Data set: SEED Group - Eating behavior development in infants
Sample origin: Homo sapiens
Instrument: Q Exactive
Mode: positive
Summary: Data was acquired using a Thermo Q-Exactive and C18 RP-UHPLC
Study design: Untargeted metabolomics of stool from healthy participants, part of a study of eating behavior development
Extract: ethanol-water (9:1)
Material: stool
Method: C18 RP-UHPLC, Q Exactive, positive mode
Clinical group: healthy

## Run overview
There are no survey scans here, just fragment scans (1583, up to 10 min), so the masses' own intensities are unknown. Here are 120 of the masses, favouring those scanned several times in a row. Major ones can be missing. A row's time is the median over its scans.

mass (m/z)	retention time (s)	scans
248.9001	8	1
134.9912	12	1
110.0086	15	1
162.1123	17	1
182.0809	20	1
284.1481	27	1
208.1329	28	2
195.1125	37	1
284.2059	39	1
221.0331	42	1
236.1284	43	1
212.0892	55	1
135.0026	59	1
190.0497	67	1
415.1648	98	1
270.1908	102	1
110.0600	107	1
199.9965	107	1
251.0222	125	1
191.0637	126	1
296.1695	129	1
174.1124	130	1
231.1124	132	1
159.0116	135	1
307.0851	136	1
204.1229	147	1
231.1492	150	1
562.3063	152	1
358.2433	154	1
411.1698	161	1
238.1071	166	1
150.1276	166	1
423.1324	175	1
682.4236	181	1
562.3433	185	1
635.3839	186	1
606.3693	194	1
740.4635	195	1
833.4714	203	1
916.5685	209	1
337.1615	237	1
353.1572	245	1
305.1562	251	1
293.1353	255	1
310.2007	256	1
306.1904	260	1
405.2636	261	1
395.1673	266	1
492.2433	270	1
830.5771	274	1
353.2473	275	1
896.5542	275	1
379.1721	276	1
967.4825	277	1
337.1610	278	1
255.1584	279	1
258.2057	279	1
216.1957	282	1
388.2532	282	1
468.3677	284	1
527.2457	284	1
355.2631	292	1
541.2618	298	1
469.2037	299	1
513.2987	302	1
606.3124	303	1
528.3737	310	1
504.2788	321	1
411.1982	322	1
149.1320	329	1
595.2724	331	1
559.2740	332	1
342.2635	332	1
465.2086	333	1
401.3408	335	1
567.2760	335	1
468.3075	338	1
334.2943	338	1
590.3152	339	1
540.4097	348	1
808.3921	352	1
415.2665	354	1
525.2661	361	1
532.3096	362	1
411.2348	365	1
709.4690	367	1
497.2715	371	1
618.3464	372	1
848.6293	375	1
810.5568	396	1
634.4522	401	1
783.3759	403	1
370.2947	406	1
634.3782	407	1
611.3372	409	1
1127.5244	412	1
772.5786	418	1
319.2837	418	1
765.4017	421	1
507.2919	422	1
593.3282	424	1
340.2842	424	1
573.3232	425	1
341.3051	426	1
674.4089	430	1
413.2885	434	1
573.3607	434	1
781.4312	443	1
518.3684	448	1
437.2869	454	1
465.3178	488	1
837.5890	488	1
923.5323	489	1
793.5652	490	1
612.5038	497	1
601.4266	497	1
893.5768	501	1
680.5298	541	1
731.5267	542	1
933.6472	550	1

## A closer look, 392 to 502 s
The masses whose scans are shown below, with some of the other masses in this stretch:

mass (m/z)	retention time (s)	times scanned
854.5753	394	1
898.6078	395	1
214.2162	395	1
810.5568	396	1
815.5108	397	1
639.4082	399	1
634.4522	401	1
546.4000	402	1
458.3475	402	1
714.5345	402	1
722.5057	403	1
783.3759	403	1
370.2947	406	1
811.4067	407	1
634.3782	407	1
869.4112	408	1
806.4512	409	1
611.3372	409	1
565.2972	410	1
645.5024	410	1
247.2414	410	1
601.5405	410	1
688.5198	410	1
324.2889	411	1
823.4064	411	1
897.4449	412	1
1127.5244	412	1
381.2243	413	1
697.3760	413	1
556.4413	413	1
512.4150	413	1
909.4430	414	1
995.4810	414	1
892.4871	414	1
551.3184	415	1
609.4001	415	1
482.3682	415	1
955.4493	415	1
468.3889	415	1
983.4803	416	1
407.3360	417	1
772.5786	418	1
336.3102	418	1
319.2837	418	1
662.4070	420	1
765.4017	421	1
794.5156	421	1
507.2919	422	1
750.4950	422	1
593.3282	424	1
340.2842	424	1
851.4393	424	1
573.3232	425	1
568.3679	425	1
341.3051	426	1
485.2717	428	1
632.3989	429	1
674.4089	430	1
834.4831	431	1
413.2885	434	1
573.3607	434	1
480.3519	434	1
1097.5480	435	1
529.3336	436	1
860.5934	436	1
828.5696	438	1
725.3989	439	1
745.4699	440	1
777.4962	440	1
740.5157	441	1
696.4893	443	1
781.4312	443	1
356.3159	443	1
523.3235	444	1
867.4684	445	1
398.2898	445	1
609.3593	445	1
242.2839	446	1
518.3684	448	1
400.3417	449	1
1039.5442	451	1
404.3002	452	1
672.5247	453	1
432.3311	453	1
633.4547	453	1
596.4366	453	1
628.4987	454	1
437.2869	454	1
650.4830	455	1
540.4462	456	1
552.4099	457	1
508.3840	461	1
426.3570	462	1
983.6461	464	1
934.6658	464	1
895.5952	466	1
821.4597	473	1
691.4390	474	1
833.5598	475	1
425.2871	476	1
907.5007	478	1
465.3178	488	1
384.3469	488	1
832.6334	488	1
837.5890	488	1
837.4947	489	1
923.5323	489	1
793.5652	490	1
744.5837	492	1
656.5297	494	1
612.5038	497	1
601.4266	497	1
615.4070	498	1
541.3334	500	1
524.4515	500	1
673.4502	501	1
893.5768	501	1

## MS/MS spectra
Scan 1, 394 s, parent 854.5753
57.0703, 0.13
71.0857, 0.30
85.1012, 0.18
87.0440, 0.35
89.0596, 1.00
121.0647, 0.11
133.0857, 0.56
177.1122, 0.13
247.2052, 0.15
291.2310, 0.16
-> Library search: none. No confident formula. By mass alone: 121.0647 C8H9O+, 89.0596 C4H9O2+, 87.0440 C4H7O2+, 85.1012 C6H13+, 71.0857 C5H11+, 57.0703 C4H9+. Often a marker: 89.0596 (polyethylene glycol unit); isomers are possible.

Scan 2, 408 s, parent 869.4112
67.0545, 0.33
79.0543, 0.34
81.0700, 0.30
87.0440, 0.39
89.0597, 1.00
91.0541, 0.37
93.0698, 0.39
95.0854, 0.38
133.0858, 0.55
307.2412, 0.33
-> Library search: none. No confident formula. By mass alone: 95.0854 C7H11+, 93.0698 C7H9+, 91.0541 C7H7+, 89.0597 C4H9O2+, 87.0440 C4H7O2+, 81.0700 C6H9+, 79.0543 C6H7+, 67.0545 C5H7+. Often a marker: 91.0541 (benzyl or tropylium), 89.0597 (polyethylene glycol unit); isomers are possible.

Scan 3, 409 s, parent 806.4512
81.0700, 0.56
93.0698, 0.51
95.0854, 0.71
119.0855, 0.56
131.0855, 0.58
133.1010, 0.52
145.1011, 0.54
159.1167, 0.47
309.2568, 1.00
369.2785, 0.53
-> Likely formula C39H64O16 ([M+NH4]+, ion C39H68NO16+). (p = 0.79).
Fragment ions:
- 81.0700 C6H9+
- 93.0698 C7H9+
- 95.0854 C7H11+
- 119.0855 C9H11+
- 131.0855 C10H11+
- 145.1011 C11H13+
- 159.1167 C12H15+
- 309.2568 C23H33+
- 369.2785 C25H37O2+

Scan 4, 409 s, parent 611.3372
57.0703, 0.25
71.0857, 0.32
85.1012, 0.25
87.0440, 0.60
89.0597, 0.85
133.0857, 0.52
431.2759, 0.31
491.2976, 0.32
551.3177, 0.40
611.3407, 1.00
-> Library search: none. Formula candidates: C27H51N2O13+ 0.17. Precursor loses C2H4O2 to 551.3177, C6H12O6 to 431.2759. By mass alone: 89.0597 C4H9O2+, 87.0440 C4H7O2+, 85.1012 C6H13+, 71.0857 C5H11+, 57.0703 C4H9+. Often a marker: 89.0597 (polyethylene glycol unit); isomers are possible.

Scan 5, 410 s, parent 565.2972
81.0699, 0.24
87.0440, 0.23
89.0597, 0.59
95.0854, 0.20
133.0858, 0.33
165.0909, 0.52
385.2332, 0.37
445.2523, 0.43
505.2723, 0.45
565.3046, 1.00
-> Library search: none. No confident formula. Precursor loses C6H12O6 to 385.2332. By mass alone: 95.0854 C7H11+, 89.0597 C4H9O2+, 87.0440 C4H7O2+, 81.0699 C6H9+. Often a marker: 89.0597 (polyethylene glycol unit); isomers are possible.

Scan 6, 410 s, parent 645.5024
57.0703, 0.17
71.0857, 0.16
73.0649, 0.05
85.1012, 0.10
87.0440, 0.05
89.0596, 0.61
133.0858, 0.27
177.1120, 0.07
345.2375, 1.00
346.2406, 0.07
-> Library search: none. Formula candidates: C35H69N2O8+ 0.19. By mass alone: 89.0596 C4H9O2+, 87.0440 C4H7O2+, 85.1012 C6H13+, 73.0649 C4H9O+, 71.0857 C5H11+, 57.0703 C4H9+. Often a marker: 89.0596 (polyethylene glycol unit); isomers are possible.

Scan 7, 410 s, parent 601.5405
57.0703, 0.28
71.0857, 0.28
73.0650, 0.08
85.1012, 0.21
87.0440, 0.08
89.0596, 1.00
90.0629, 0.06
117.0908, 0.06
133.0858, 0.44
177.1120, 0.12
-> Tentative composition C36H73O6+. (p = 0.68).
Fragment ions:
- 57.0703 C4H9+
- 71.0857 C5H11+
- 73.0650 C4H9O+
- 85.1012 C6H13+
- 87.0440 C4H7O2+
- 117.0908 C6H13O2+

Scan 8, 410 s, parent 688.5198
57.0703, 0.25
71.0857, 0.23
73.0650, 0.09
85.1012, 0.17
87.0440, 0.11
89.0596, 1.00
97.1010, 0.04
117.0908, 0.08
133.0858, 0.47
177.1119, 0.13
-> Tentatively CCCCCCCCCCCCOCCOCCOCCOCCOCCOCCOCCOCCOCCOCCOCCO or a related isomer (C34H70O12, [M+NH4]+). (p = 0.57).
Fragment ions:
- 57.0703 C4H9+
- 71.0857 C5H11+
- 73.0650 C4H9O+
- 85.1012 C6H13+
- 87.0440 C4H7O2+
- 89.0596 C4H9O2+
- 97.1010 C7H13+
- 117.0908 C6H13O2+
- 177.1119 C8H17O4+

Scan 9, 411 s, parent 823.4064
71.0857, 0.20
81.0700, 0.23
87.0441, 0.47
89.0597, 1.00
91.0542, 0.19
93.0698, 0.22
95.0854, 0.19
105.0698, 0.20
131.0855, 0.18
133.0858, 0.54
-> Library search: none. No confident formula. By mass alone: 131.0855 C10H11+, 105.0698 C8H9+, 95.0854 C7H11+, 93.0698 C7H9+, 91.0542 C7H7+, 89.0597 C4H9O2+, 87.0441 C4H7O2+, 81.0700 C6H9+, 71.0857 C5H11+. Often a marker: 91.0542 (benzyl or tropylium), 89.0597 (polyethylene glycol unit); isomers are possible.

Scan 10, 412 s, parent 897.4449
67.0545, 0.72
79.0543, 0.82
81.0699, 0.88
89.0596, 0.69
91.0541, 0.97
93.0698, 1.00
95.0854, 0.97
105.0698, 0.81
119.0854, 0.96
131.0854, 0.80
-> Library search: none. No confident formula. By mass alone: 131.0854 C10H11+, 119.0854 C9H11+, 105.0698 C8H9+, 95.0854 C7H11+, 93.0698 C7H9+, 91.0541 C7H7+, 89.0596 C4H9O2+, 81.0699 C6H9+, 79.0543 C6H7+, 67.0545 C5H7+. Often a marker: 91.0541 (benzyl or tropylium), 89.0596 (polyethylene glycol unit); isomers are possible.

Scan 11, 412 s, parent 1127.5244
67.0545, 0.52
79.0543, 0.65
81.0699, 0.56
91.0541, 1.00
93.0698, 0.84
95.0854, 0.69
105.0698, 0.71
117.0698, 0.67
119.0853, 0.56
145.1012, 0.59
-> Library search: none. No confident formula. By mass alone: 145.1012 C11H13+, 119.0853 C9H11+, 117.0698 C9H9+, 105.0698 C8H9+, 95.0854 C7H11+, 93.0698 C7H9+, 91.0541 C7H7+, 81.0699 C6H9+, 79.0543 C6H7+, 67.0545 C5H7+. Often a marker: 91.0541 (benzyl or tropylium); isomers are possible.

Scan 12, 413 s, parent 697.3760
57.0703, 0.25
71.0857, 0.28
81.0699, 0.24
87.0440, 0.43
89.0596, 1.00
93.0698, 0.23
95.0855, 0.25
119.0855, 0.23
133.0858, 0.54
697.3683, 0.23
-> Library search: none. Formula candidates: C34H58NaO13+ 0.10. By mass alone: 119.0855 C9H11+, 95.0855 C7H11+, 93.0698 C7H9+, 89.0596 C4H9O2+, 87.0440 C4H7O2+, 81.0699 C6H9+, 71.0857 C5H11+, 57.0703 C4H9+. Often a marker: 89.0596 (polyethylene glycol unit); isomers are possible.

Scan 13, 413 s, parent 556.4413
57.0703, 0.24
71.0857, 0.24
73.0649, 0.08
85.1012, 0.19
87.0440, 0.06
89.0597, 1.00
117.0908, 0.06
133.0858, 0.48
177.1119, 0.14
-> Likely Octaethylene glycol monododecyl ether, CCCCCCCCCCCCOCCOCCOCCOCCOCCOCCOCCOCCO or a close isomer (C28H58O9, [M+NH4]+). (p = 0.74). Class: Organooxygen compounds.
Fragment ions:
- 57.0703 C4H9+
- 71.0857 C5H11+
- 73.0649 C4H9O+
- 85.1012 C6H13+
- 87.0440 C4H7O2+
- 89.0597 C4H9O2+
- 117.0908 C6H13O2+
- 177.1119 C8H17O4+

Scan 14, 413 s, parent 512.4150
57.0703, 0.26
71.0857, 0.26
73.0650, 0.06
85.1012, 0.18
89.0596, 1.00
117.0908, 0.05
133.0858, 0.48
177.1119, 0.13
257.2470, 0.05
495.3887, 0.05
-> Tentatively Dodecylheptaglycol, CCCCCCCCCCCCOCCOCCOCCOCCOCCOCCOCCO or a related isomer (C26H54O8, [M+NH4]+). (p = 0.54).
Fragment ions:
- 57.0703 C4H9+
- 71.0857 C5H11+
- 73.0650 C4H9O+
- 85.1012 C6H13+
- 89.0596 C4H9O2+
- 117.0908 C6H13O2+
- 177.1119 C8H17O4+
- 257.2470 C16H33O2+
- 495.3887 C26H55O8+

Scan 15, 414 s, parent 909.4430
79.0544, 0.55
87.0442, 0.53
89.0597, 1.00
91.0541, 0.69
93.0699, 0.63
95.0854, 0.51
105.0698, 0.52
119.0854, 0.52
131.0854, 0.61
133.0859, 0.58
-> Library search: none. No confident formula. By mass alone: 131.0854 C10H11+, 119.0854 C9H11+, 105.0698 C8H9+, 95.0854 C7H11+, 93.0699 C7H9+, 91.0541 C7H7+, 89.0597 C4H9O2+, 87.0442 C4H7O2+, 79.0544 C6H7+. Often a marker: 91.0541 (benzyl or tropylium), 89.0597 (polyethylene glycol unit); isomers are possible.

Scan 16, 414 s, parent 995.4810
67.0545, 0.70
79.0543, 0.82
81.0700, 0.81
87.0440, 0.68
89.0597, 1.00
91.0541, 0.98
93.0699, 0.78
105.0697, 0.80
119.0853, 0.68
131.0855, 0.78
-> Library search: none. No confident formula. By mass alone: 131.0855 C10H11+, 119.0853 C9H11+, 105.0697 C8H9+, 93.0699 C7H9+, 91.0541 C7H7+, 89.0597 C4H9O2+, 87.0440 C4H7O2+, 81.0700 C6H9+, 79.0543 C6H7+, 67.0545 C5H7+. Often a marker: 91.0541 (benzyl or tropylium), 89.0597 (polyethylene glycol unit); isomers are possible.

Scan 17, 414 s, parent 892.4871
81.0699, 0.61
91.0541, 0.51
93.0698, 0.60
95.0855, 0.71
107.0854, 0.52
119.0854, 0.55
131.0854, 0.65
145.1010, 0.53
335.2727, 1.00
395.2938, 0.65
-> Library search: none. No confident formula. By mass alone: 145.1010 C11H13+, 131.0854 C10H11+, 119.0854 C9H11+, 107.0854 C8H11+, 95.0855 C7H11+, 93.0698 C7H9+, 91.0541 C7H7+, 81.0699 C6H9+. Often a marker: 91.0541 (benzyl or tropylium); isomers are possible.

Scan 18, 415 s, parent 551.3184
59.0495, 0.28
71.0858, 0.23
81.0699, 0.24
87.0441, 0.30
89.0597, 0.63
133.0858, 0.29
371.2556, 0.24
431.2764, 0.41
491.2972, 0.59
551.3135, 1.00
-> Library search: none. Formula candidates: C28H48NaO9+ 0.23; C25H47N2O11+ 0.17. Precursor loses C2H4O2 to 491.2972, C6H12O6 to 371.2556. By mass alone: 89.0597 C4H9O2+, 87.0441 C4H7O2+, 81.0699 C6H9+, 71.0858 C5H11+, 59.0495 C3H7O+. Often a marker: 89.0597 (polyethylene glycol unit); isomers are possible.

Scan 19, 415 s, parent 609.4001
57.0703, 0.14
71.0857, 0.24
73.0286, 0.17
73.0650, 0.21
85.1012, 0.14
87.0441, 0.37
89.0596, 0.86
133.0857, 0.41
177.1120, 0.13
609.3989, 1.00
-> Tentative composition C34H57O9+. This ion alone may not settle the call. (p = 0.63).
Fragment ions:
- 57.0703 C4H9+
- 71.0857 C5H11+
- 73.0286 C3H5O2+
- 73.0650 C4H9O+
- 85.1012 C6H13+
- 87.0441 C4H7O2+
- 609.3989 C34H57O9+ (precursor)

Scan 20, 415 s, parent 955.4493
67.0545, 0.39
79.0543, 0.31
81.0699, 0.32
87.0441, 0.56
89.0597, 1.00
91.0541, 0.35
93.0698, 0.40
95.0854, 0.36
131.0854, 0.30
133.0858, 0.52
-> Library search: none. No confident formula. By mass alone: 131.0854 C10H11+, 95.0854 C7H11+, 93.0698 C7H9+, 91.0541 C7H7+, 89.0597 C4H9O2+, 87.0441 C4H7O2+, 81.0699 C6H9+, 79.0543 C6H7+, 67.0545 C5H7+. Often a marker: 91.0541 (benzyl or tropylium), 89.0597 (polyethylene glycol unit); isomers are possible.

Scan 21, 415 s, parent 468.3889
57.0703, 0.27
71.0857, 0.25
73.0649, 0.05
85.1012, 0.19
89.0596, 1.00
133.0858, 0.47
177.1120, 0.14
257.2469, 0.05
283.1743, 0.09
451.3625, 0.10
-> Tentatively Hexaethylene glycol monododecyl ether, CCCCCCCCCCCCOCCOCCOCCOCCOCCOCCO or a related isomer (C24H50O7, [M+NH4]+). (p = 0.57). Class: Organooxygen compounds.
Fragment ions:
- 57.0703 C4H9+
- 71.0857 C5H11+
- 73.0649 C4H9O+
- 85.1012 C6H13+
- 257.2469 C16H33O2+
- 283.1743 C12H27O7+
- 451.3625 C24H51O7+

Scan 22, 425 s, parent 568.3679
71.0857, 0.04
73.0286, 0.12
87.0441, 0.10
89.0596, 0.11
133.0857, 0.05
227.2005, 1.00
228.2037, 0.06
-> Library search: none. Formula candidates: C27H54NO11+ 0.68. If right, neutral C27H50O11, [M+NH4]+. If C27H54NO11+: fragment formulas: 227.2005 C14H27O2+, 89.0596 C4H9O2+, 87.0441 C4H7O2+, 73.0286 C3H5O2+, 71.0857 C5H11+.

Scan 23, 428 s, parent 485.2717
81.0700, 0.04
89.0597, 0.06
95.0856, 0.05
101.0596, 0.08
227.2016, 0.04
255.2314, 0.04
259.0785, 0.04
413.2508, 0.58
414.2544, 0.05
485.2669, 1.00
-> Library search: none. Formula candidates: C29H41O4S+ 0.22; C23H42NaO9+ 0.13. By mass alone: 101.0596 C5H9O2+, 95.0856 C7H11+, 89.0597 C4H9O2+, 81.0700 C6H9+.

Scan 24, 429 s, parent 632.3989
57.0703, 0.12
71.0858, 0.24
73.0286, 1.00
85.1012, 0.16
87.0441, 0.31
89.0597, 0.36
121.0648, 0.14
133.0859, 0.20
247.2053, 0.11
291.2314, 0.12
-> Tentative composition C32H58NO11+. (p = 0.57).
Fragment ions:
- 57.0703 C4H9+
- 71.0858 C5H11+
- 73.0286 C3H5O2+
- 85.1012 C6H13+
- 87.0441 C4H7O2+
- 89.0597 C4H9O2+
- 121.0648 C8H9O+
- 247.2053 C17H27O+
- 291.2314 C19H31O2+

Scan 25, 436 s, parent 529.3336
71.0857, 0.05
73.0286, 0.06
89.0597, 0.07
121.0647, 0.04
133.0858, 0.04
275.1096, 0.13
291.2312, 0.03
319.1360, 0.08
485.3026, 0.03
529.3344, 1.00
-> Likely formula C26H50O9 ([M+Na]+, ion C26H50NaO9+). (p = 0.94).
Ranked candidates for C26H50O9 [M+Na]+:
- CCCCCCCCCCCCCC(=O)OCCOCCOCCOCCOCCOCC(=O)O (in silico) 22%
- none of these 78%
Fragment ions:
- 71.0857 C5H11+
- 73.0286 C3H5O2+
- 89.0597 C4H9O2+
- 121.0647 C8H9O+
- 275.1096 C10H20NaO7+
- 319.1360 C12H24NaO8+
- 529.3344 C26H50NaO9+ (precursor)

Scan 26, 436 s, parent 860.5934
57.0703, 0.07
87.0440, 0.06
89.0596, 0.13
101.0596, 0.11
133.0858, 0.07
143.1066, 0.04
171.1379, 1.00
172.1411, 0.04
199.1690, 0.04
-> Likely formula C42H82O16 ([M+NH4]+, ion C42H86NO16+). (p = 0.98).
Ranked candidates for C42H82O16 [M+NH4]+:
- CCCCC(CC)C(=O)OCCOCCOCCOCCOCCOCCOCCOCCOCCOCCOCCOCCOCCOC(=O)C(CC)CCCC 16%
- CCCCCCCC(=O)OCCOCCOCCOCCOCCOCCOCCOCCOCCOCCOCCOCCOCCOC(=O)CCCCCCC 12%
- CC(C)CCCCC(=O)OCCOCCOCCOCCOCCOCCOCCOCCOCCOCCOCCOCCOCCOC(=O)CCCCC(C)C 4%
- CCCCCCCC(=O)OCCOCCOCCOCCOCCOCCOCCOCCOCCOCCOCCOCCOCCOC(=O)C(CC)CCCC (in silico) 4%
- CCCCCCCCCC(=O)OCCOCCOCCOCCOCCOCCOCCOCCOCCOCCOCCOCCOCCOC(=O)CCCCC (in silico) 3%
- none of these 61%
Fragment ions:
- 57.0703 C4H9+
- 87.0440 C4H7O2+
- 89.0596 C4H9O2+
- 101.0596 C5H9O2+
- 143.1066 C8H15O2+
- 171.1379 C10H19O2+
- 199.1690 C12H23O2+

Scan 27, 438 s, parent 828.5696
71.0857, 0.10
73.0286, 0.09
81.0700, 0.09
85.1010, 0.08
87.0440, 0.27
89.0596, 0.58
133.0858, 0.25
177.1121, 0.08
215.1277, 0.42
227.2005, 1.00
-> Likely formula C41H78O15 ([M+NH4]+, ion C41H82NO15+). (p = 0.91).
Ranked candidates for C41H78O15 [M+NH4]+:
- CCCCCCCCCCCC(=O)OCCOCCOCCOCCOCCOCCOCCOCCOCCOCCOC(=O)CCCCCCCC(=O)O (in silico) 15%
- none of these 85%
Fragment ions:
- 71.0857 C5H11+
- 73.0286 C3H5O2+
- 81.0700 C6H9+
- 85.1010 C6H13+
- 87.0440 C4H7O2+
- 89.0596 C4H9O2+
- 177.1121 C8H17O4+
- 215.1277 C11H19O4+
- 227.2005 C14H27O2+

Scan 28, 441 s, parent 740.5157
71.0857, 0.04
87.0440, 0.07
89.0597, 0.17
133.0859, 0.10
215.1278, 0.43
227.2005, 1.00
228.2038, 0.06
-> Likely formula C37H70O13 ([M+NH4]+, ion C37H74NO13+). (p = 0.93).
Ranked candidates for C37H70O13 [M+NH4]+:
- CCCCCCCCCCCC(=O)OCCOCCOCCOCCOCCOCCOCCOCCOC(=O)CCCCCCCC(=O)O (in silico) 15%
- C#CCOCCOCCOCCOCCOCCOCCOCCOCCOCCOCCOCCOC(=O)CCCCCCCCCCC 3%
- none of these 82%
Fragment ions:
- 71.0857 C5H11+
- 87.0440 C4H7O2+
- 89.0597 C4H9O2+
- 215.1278 C11H19O4+
- 227.2005 C14H27O2+

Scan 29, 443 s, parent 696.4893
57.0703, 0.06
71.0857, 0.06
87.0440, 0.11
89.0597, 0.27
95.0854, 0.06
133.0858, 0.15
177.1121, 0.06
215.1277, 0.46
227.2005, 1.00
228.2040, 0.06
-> Likely formula C35H66O12 ([M+NH4]+, ion C35H70NO12+). (p = 0.93).
Ranked candidates for C35H66O12 [M+NH4]+:
- CCCCCCCCCCCC(=O)OCCOCCOCCOCCOCCOCCOCCOC(=O)CCCCCCCC(=O)O (in silico) 14%
- C#CCOCCOCCOCCOCCOCCOCCOCCOCCOCCOCCOC(=O)CCCCCCCCCCC 4%
- none of these 82%
Fragment ions:
- 57.0703 C4H9+
- 71.0857 C5H11+
- 87.0440 C4H7O2+
- 89.0597 C4H9O2+
- 95.0854 C7H11+
- 177.1121 C8H17O4+
- 215.1277 C11H19O4+
- 227.2005 C14H27O2+

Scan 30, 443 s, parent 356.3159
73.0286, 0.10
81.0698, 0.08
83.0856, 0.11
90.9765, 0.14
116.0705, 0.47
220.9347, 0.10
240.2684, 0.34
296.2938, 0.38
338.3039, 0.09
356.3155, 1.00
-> Tentative composition C21H42NO3+. (p = 0.81).
Fragment ions:
- 73.0286 C3H5O2+
- 81.0698 C6H9+
- 83.0856 C6H11+
- 116.0705 C5H10NO2+
- 240.2684 C16H34N+
- 296.2938 C19H38NO+
- 338.3039 C21H40NO2+
- 356.3155 C21H42NO3+ (precursor)

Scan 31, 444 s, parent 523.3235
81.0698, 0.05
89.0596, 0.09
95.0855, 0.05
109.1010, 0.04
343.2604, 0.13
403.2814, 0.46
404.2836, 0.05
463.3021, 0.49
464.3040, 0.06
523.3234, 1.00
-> Likely formula C27H48O8 ([M+Na]+, ion C27H48NaO8+). (p = 0.98).
Ranked candidates for C27H48O8 [M+Na]+:
- 2,3-diacetyloxypropyl 12-acetyloxyoctadecanoate, CCCCCCC(CCCCCCCCCCC(=O)OCC(COC(C)=O)OC(C)=O)OC(C)=O 12%
- none of these 88%
Fragment ions:
- 81.0698 C6H9+
- 95.0855 C7H11+
- 109.1010 C8H13+
- 343.2604 C21H36NaO2+
- 403.2814 C23H40NaO4+
- 463.3021 C25H44NaO6+
- 523.3234 C27H48NaO8+ (precursor)

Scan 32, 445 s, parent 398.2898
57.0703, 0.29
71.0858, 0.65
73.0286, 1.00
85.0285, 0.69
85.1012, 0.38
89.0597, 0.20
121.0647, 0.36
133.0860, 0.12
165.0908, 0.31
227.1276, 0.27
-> acylcarnitine; CAR 15:2;O; C22H39NO5; [M+H]+. Only the carbons, unsaturation and extra oxygens of the chain are known.
Fragment ions:
- 57.0703 C4H9+
- 71.0858 C5H11+
- 73.0286 C3H5O2+
- 85.0285 C4H5O2+
- 85.1012 C6H13+
- 121.0647 C8H9O+
- 165.0908 C10H13O2+
- 227.1276 C12H19O4+

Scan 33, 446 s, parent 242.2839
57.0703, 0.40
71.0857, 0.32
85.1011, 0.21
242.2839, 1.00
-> The ion is C16H36N+. (p = 1.00).
Fragment ions:
- 57.0703 C4H9+
- 71.0857 C5H11+
- 85.1011 C6H13+
- 242.2839 C16H36N+ (precursor)

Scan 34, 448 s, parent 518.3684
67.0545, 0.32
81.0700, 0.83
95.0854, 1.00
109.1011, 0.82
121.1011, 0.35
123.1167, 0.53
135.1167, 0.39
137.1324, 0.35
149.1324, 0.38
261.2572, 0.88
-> Appears at about the same time as scan 31, and together they fit one molecule, C27H48O8, as [M+Na]+ there and [M+NH4]+ here. The ion is then C27H52NO8+.
Fragment ions:
- 67.0545 C5H7+
- 81.0700 C6H9+
- 95.0854 C7H11+
- 109.1011 C8H13+
- 121.1011 C9H13+
- 123.1167 C9H15+
- 135.1167 C10H15+
- 137.1324 C10H17+
- 149.1324 C11H17+
- 261.2572 C19H33+

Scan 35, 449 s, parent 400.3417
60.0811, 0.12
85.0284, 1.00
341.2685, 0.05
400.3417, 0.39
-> The ion is C23H46NO4+. (p = 1.00). Class: Fatty Acyls.
Fragment ions:
- 60.0811 C3H10N+
- 85.0284 C4H5O2+
- 341.2685 C20H37O4+
- 400.3417 C23H46NO4+ (precursor)

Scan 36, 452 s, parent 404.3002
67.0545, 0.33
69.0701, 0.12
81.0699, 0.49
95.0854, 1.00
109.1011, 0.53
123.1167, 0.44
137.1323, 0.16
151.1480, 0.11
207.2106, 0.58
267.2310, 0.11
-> Likely formula C21H38O6 ([M+NH4]+, ion C21H42NO6+). (p = 0.99).
Fragment ions:
- 67.0545 C5H7+
- 69.0701 C5H9+
- 81.0699 C6H9+
- 95.0854 C7H11+
- 109.1011 C8H13+
- 123.1167 C9H15+
- 137.1323 C10H17+
- 151.1480 C11H19+
- 207.2106 C15H27+
- 267.2310 C17H31O2+

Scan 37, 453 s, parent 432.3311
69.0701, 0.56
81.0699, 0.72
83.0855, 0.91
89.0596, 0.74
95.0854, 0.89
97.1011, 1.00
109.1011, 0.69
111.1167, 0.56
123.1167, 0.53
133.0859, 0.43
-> Likely formula C23H42O6 ([M+NH4]+, ion C23H46NO6+). (p = 0.99).
Fragment ions:
- 69.0701 C5H9+
- 81.0699 C6H9+
- 83.0855 C6H11+
- 95.0854 C7H11+
- 97.1011 C7H13+
- 109.1011 C8H13+
- 111.1167 C8H15+
- 123.1167 C9H15+

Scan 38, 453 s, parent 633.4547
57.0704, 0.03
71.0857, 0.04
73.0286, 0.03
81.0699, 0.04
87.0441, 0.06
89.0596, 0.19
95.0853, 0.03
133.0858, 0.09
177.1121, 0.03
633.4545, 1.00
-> Likely formula C32H66O10 ([M+Na]+, ion C32H66NaO10+). This ion alone may not settle the call. (p = 0.92).
Fragment ions:
- 57.0704 C4H9+
- 71.0857 C5H11+
- 73.0286 C3H5O2+
- 81.0699 C6H9+
- 87.0441 C4H7O2+
- 89.0596 C4H9O2+
- 95.0853 C7H11+
- 177.1121 C8H17O4+
- 633.4545 C32H66NaO10+ (precursor)

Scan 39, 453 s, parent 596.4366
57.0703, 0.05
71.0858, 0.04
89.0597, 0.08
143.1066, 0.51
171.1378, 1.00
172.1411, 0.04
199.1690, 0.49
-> Likely formula C30H58O10 ([M+NH4]+, ion C30H62NO10+). (p = 0.98).
Ranked candidates for C30H58O10 [M+NH4]+:
- CCCCCCCCCC(=O)OCCOCCOCCOCCOCCOCCOCCOC(=O)CCCCC 48%
- CCCCCCCC(=O)OCCOCCOCCOCCOCCOCCOCCOC(=O)CCCCCCC 15%
- CCCCC(CC)C(=O)OCCOCCOCCOCCOCCOCCOCCOC(=O)C(CC)CCCC 5%
- CCCCCCCC(=O)OCCOCCOCCOCCOCCOCCOCCOC(=O)C(CC)CCCC 5%
- none of these 27%
Fragment ions:
- 57.0703 C4H9+
- 71.0858 C5H11+
- 89.0597 C4H9O2+
- 143.1066 C8H15O2+
- 171.1378 C10H19O2+
- 199.1690 C12H23O2+

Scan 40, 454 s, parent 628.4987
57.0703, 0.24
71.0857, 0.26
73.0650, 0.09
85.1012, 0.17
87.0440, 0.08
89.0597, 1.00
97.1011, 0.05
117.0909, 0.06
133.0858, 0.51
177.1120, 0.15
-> Elutes with scan 38, and the two masses fit one molecule, C32H66O10, as [M+Na]+ there and [M+NH4]+ here. The ion is then C32H70NO10+.
Fragment ions:
- 57.0703 C4H9+
- 71.0857 C5H11+
- 73.0650 C4H9O+
- 85.1012 C6H13+
- 87.0440 C4H7O2+
- 89.0597 C4H9O2+
- 97.1011 C7H13+
- 117.0909 C6H13O2+
- 177.1120 C8H17O4+

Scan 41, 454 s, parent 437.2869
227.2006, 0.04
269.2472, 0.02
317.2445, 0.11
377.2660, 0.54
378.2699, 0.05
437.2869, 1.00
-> Elutes with scan 37, and together they fit one molecule, C23H42O6, as [M+NH4]+ there and [M+Na]+ here. That would make the ion C23H42NaO6+.
Ranked candidates for C23H42O6 [M+Na]+:
- methyl 9,10-diacetyloxyoctadecanoate, CCCCCCCCC(OC(C)=O)C(CCCCCCCC(=O)OC)OC(C)=O 26%
- methyl 9,13-diacetyloxyoctadecanoate, CCCCCC(CCCC(CCCCCCCC(=O)OC)OC(C)=O)OC(C)=O 4%
- none of these 70%
Fragment ions:
- 227.2006 C14H27O2+
- 269.2472 C17H33O2+
- 317.2445 C19H34NaO2+
- 377.2660 C21H38NaO4+
- 437.2869 C23H42NaO6+ (precursor)

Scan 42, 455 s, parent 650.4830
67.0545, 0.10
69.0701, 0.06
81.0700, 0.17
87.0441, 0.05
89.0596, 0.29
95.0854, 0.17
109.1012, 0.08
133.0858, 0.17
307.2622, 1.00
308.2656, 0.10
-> Likely formula C34H64O10 ([M+NH4]+, ion C34H68NO10+). (p = 0.92).
Ranked candidates for C34H64O10 [M+NH4]+:
- CCCCCC=CCC=CCCCCCCCC(=O)OCCOCCOCCOCCOCCOCCOCCOCCO (in silico) 19%
- none of these 81%
Fragment ions:
- 67.0545 C5H7+
- 69.0701 C5H9+
- 81.0700 C6H9+
- 87.0441 C4H7O2+
- 95.0854 C7H11+
- 109.1012 C8H13+
- 307.2622 C20H35O2+

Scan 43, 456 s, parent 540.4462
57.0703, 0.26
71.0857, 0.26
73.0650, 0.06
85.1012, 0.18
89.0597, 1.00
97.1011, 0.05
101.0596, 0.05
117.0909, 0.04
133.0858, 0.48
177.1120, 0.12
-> Likely formula C28H58O8 ([M+NH4]+, ion C28H62NO8+). (p = 0.98). Class: Organooxygen compounds.
Ranked candidates for C28H58O8 [M+NH4]+:
- CCCCCCCCCCCCCCOCCOCCOCCOCCOCCOCCOCCO 48%
- none of these 52%
Fragment ions:
- 57.0703 C4H9+
- 71.0857 C5H11+
- 73.0650 C4H9O+
- 85.1012 C6H13+
- 97.1011 C7H13+
- 101.0596 C5H9O2+
- 117.0909 C6H13O2+

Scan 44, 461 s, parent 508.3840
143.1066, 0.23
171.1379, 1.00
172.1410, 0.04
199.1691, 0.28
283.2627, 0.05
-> Likely formula C26H50O8 ([M+NH4]+, ion C26H54NO8+). (p = 0.97).
Ranked candidates for C26H50O8 [M+NH4]+:
- CCCCCCCCCC(=O)OCCOCCOCCOCCOCCOC(=O)CCCCC 27%
- CCCCCCCCCCCCCCCC(=O)OCCOCCOCCOCCOCC(=O)O 19%
- CCCCCCCC(=O)OCCOCCOCCOCCOCCOC(=O)CCCCCCC 6%
- none of these 48%
Fragment ions:
- 143.1066 C8H15O2+
- 171.1379 C10H19O2+
- 199.1691 C12H23O2+
- 283.2627 C18H35O2+

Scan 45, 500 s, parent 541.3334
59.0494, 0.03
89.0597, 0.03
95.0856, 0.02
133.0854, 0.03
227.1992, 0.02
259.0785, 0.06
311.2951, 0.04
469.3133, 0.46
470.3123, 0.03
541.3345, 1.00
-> Tentative composition C27H50NaO9+. The call may need more than this one scan. (p = 0.74).
Ranked candidates for C27H50O9 [M+Na]+:
- CCCCCCCCC(CC(=O)O)OC(=O)CC(CCCCCCC)OC1OC(C)C(O)C(O)C1O (in silico) 9%
- CCCCCCCC(CC(=O)OC)OC(=O)CC(CCCCCCC)OC1OC(C)C(O)C(O)C1O (in silico) 3%
- none of these 88%
Fragment ions:
- 59.0494 C3H7O+
- 89.0597 C4H9O2+
- 95.0856 C7H11+
- 259.0785 C9H16NaO7+
- 311.2951 C20H39O2+
- 469.3133 C24H46NaO7+
- 541.3345 C27H50NaO9+ (precursor)

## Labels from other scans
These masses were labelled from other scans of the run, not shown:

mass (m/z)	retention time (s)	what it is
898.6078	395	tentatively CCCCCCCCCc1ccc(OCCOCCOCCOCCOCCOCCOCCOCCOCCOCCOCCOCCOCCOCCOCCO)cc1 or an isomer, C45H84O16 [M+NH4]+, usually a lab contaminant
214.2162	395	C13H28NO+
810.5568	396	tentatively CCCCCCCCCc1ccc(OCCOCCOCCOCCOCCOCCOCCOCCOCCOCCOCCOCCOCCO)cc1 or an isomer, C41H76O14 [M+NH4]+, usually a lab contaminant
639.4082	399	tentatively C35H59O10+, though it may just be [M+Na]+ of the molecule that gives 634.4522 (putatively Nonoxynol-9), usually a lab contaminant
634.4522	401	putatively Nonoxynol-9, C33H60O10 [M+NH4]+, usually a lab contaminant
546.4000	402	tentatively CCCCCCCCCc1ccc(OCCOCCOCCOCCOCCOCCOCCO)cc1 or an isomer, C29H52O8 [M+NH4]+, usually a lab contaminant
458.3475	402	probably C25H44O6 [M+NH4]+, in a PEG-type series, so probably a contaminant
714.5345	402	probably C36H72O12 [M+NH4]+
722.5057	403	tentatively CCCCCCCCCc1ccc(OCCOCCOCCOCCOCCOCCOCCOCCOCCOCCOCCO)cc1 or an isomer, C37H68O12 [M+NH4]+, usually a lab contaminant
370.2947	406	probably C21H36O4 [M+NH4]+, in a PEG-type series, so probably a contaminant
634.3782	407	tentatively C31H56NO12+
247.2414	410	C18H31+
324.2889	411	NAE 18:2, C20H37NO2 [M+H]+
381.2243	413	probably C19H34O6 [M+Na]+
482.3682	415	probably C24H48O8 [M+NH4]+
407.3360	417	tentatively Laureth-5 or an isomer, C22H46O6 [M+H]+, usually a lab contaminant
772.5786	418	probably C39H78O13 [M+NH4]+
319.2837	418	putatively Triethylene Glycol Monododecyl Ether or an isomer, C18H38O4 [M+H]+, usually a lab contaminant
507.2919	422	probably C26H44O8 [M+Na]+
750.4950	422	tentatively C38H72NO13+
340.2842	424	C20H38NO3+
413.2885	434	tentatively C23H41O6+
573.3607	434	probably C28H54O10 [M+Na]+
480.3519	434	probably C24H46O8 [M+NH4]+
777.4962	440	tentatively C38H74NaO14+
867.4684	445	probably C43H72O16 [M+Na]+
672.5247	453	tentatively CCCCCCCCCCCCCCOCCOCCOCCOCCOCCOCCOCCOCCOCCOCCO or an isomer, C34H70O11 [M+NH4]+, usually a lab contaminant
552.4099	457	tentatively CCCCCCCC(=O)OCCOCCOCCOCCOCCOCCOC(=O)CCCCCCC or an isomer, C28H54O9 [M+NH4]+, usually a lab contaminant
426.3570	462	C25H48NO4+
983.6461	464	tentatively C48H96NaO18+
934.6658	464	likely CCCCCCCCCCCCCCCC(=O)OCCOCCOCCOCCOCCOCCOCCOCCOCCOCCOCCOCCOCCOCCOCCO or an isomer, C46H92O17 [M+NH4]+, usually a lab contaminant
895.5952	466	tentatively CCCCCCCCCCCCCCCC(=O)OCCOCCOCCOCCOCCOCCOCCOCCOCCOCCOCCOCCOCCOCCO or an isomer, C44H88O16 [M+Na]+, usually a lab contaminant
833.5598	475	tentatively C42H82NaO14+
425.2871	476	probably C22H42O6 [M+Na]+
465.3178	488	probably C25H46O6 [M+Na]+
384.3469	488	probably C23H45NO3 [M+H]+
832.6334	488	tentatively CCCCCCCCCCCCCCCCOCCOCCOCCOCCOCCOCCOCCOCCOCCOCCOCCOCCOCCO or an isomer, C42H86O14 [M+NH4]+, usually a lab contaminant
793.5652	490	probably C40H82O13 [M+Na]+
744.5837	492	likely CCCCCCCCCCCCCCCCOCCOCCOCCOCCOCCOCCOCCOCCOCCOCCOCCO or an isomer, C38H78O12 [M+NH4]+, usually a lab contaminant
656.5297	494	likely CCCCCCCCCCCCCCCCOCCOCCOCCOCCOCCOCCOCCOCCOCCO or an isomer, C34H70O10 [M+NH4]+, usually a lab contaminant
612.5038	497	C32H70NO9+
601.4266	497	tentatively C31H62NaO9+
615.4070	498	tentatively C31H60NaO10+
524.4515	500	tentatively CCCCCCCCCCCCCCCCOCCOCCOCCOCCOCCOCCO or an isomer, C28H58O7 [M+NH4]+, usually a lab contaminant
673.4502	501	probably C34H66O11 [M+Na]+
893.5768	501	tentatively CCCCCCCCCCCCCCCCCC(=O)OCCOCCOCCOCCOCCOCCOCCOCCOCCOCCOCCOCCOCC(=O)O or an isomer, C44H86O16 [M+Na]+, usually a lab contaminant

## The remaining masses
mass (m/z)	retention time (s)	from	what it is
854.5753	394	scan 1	not assigned
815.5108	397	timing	probably [M+Na]+ of the molecule that gives 810.5568 (C41H76O14), usually a lab contaminant
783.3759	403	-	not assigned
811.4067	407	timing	probably [M+Na]+ of the molecule that gives 806.4512 (C39H64O16)
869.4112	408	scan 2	not assigned
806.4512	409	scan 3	probably C39H64O16 [M+NH4]+
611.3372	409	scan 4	not assigned
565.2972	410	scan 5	not assigned
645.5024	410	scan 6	not assigned
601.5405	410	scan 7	tentatively C36H73O6+
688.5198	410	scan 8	tentatively CCCCCCCCCCCCOCCOCCOCCOCCOCCOCCOCCOCCOCCOCCOCCO or an isomer, C34H70O12 [M+NH4]+, usually a lab contaminant
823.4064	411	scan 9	not assigned
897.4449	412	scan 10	not assigned
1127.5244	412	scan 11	not assigned
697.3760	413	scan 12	not assigned
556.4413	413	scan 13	likely Octaethylene glycol monododecyl ether or an isomer, C28H58O9 [M+NH4]+, usually a lab contaminant
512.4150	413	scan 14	tentatively Dodecylheptaglycol or an isomer, C26H54O8 [M+NH4]+, usually a lab contaminant
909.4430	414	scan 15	not assigned
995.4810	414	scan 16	not assigned
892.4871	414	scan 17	not assigned
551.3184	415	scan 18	not assigned
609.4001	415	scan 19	tentatively C34H57O9+
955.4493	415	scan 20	not assigned
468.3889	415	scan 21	tentatively Hexaethylene glycol monododecyl ether or an isomer, C24H50O7 [M+NH4]+, usually a lab contaminant
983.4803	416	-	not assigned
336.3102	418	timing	probably [M+NH4]+ of the molecule that gives 319.2837 (putatively Triethylene Glycol Monododecyl Ether or an isomer), usually a lab contaminant
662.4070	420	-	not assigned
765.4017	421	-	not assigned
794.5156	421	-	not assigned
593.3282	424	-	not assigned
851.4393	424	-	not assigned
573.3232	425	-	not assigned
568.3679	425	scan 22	not assigned
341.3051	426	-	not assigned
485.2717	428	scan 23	not assigned
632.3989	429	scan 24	tentatively C32H58NO11+
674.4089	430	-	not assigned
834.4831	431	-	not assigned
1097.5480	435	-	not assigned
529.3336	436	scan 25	probably C26H50O9 [M+Na]+
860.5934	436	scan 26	probably C42H82O16 [M+NH4]+
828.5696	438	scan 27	probably C41H78O15 [M+NH4]+
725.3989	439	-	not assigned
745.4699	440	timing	probably [M+Na]+ of the molecule that gives 740.5157 (C37H70O13)
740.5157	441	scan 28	probably C37H70O13 [M+NH4]+
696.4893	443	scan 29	probably C35H66O12 [M+NH4]+
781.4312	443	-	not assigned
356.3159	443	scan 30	tentatively C21H42NO3+
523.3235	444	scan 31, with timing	probably [M+Na]+ of the molecule that gives 518.3684 (C27H48O8)
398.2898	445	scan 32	CAR 15:2;O, C22H39NO5 [M+H]+
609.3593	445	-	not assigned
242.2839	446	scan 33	C16H36N+
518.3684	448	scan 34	probably C27H48O8 [M+NH4]+
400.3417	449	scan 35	C23H46NO4+
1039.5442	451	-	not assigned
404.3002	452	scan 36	probably C21H38O6 [M+NH4]+
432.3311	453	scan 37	probably C23H42O6 [M+NH4]+
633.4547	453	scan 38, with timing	probably [M+Na]+ of the molecule that gives 628.4987 (C32H66O10), in a PEG-type series, so probably a contaminant
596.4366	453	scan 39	probably C30H58O10 [M+NH4]+
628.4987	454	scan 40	probably C32H66O10 [M+NH4]+, in a PEG-type series, so probably a contaminant
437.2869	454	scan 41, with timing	probably [M+Na]+ of the molecule that gives 432.3311 (C23H42O6)
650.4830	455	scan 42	probably C34H64O10 [M+NH4]+
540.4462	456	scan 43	probably C28H58O8 [M+NH4]+, in a PEG-type series, so probably a contaminant
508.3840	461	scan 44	probably C26H50O8 [M+NH4]+
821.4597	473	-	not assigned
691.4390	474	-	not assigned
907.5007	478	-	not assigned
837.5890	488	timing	probably [M+Na]+ of the molecule that gives 832.6334 (C42H86O14), usually a lab contaminant
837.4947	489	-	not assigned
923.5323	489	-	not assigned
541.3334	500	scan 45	tentatively C27H50NaO9+

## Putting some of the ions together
- At 396 s, 2 masses probably come from one molecule, tentatively CCCCCCCCCc1ccc(OCCOCCOCCOCCOCCOCCOCCOCCOCCOCCOCCOCCOCCO)cc1 or an isomer (C41H76O14), usually a lab contaminant: 810.5568 [M+NH4]+ and 815.5108 [M+Na]+.
- At 409 s, 2 masses probably come from one molecule, C39H64O16: 806.4512 [M+NH4]+ and 811.4067 [M+Na]+.
- At 418 s, 2 masses probably come from one molecule, putatively Triethylene Glycol Monododecyl Ether or an isomer (C18H38O4), usually a lab contaminant: 319.2837 [M+H]+ and 336.3102 [M+NH4]+.
- At 441 s, 2 masses probably come from one molecule, C37H70O13: 740.5157 [M+NH4]+ and 745.4699 [M+Na]+.
- At 448 s, 2 masses probably come from one molecule, C27H48O8: 518.3684 [M+NH4]+ and 523.3235 [M+Na]+.
- At 453 s, 2 masses probably come from one molecule, C23H42O6: 432.3311 [M+NH4]+ and 437.2869 [M+Na]+.
- At 454 s, 2 masses probably come from one molecule, C32H66O10, in a PEG-type series, so probably a contaminant: 628.4987 [M+NH4]+ and 633.4547 [M+Na]+.
- At 488 s, 2 masses probably come from one molecule, tentatively CCCCCCCCCCCCCCCCOCCOCCOCCOCCOCCOCCOCCOCCOCCOCCOCCOCCOCCO or an isomer (C42H86O14), usually a lab contaminant: 832.6334 [M+NH4]+ and 837.5890 [M+Na]+.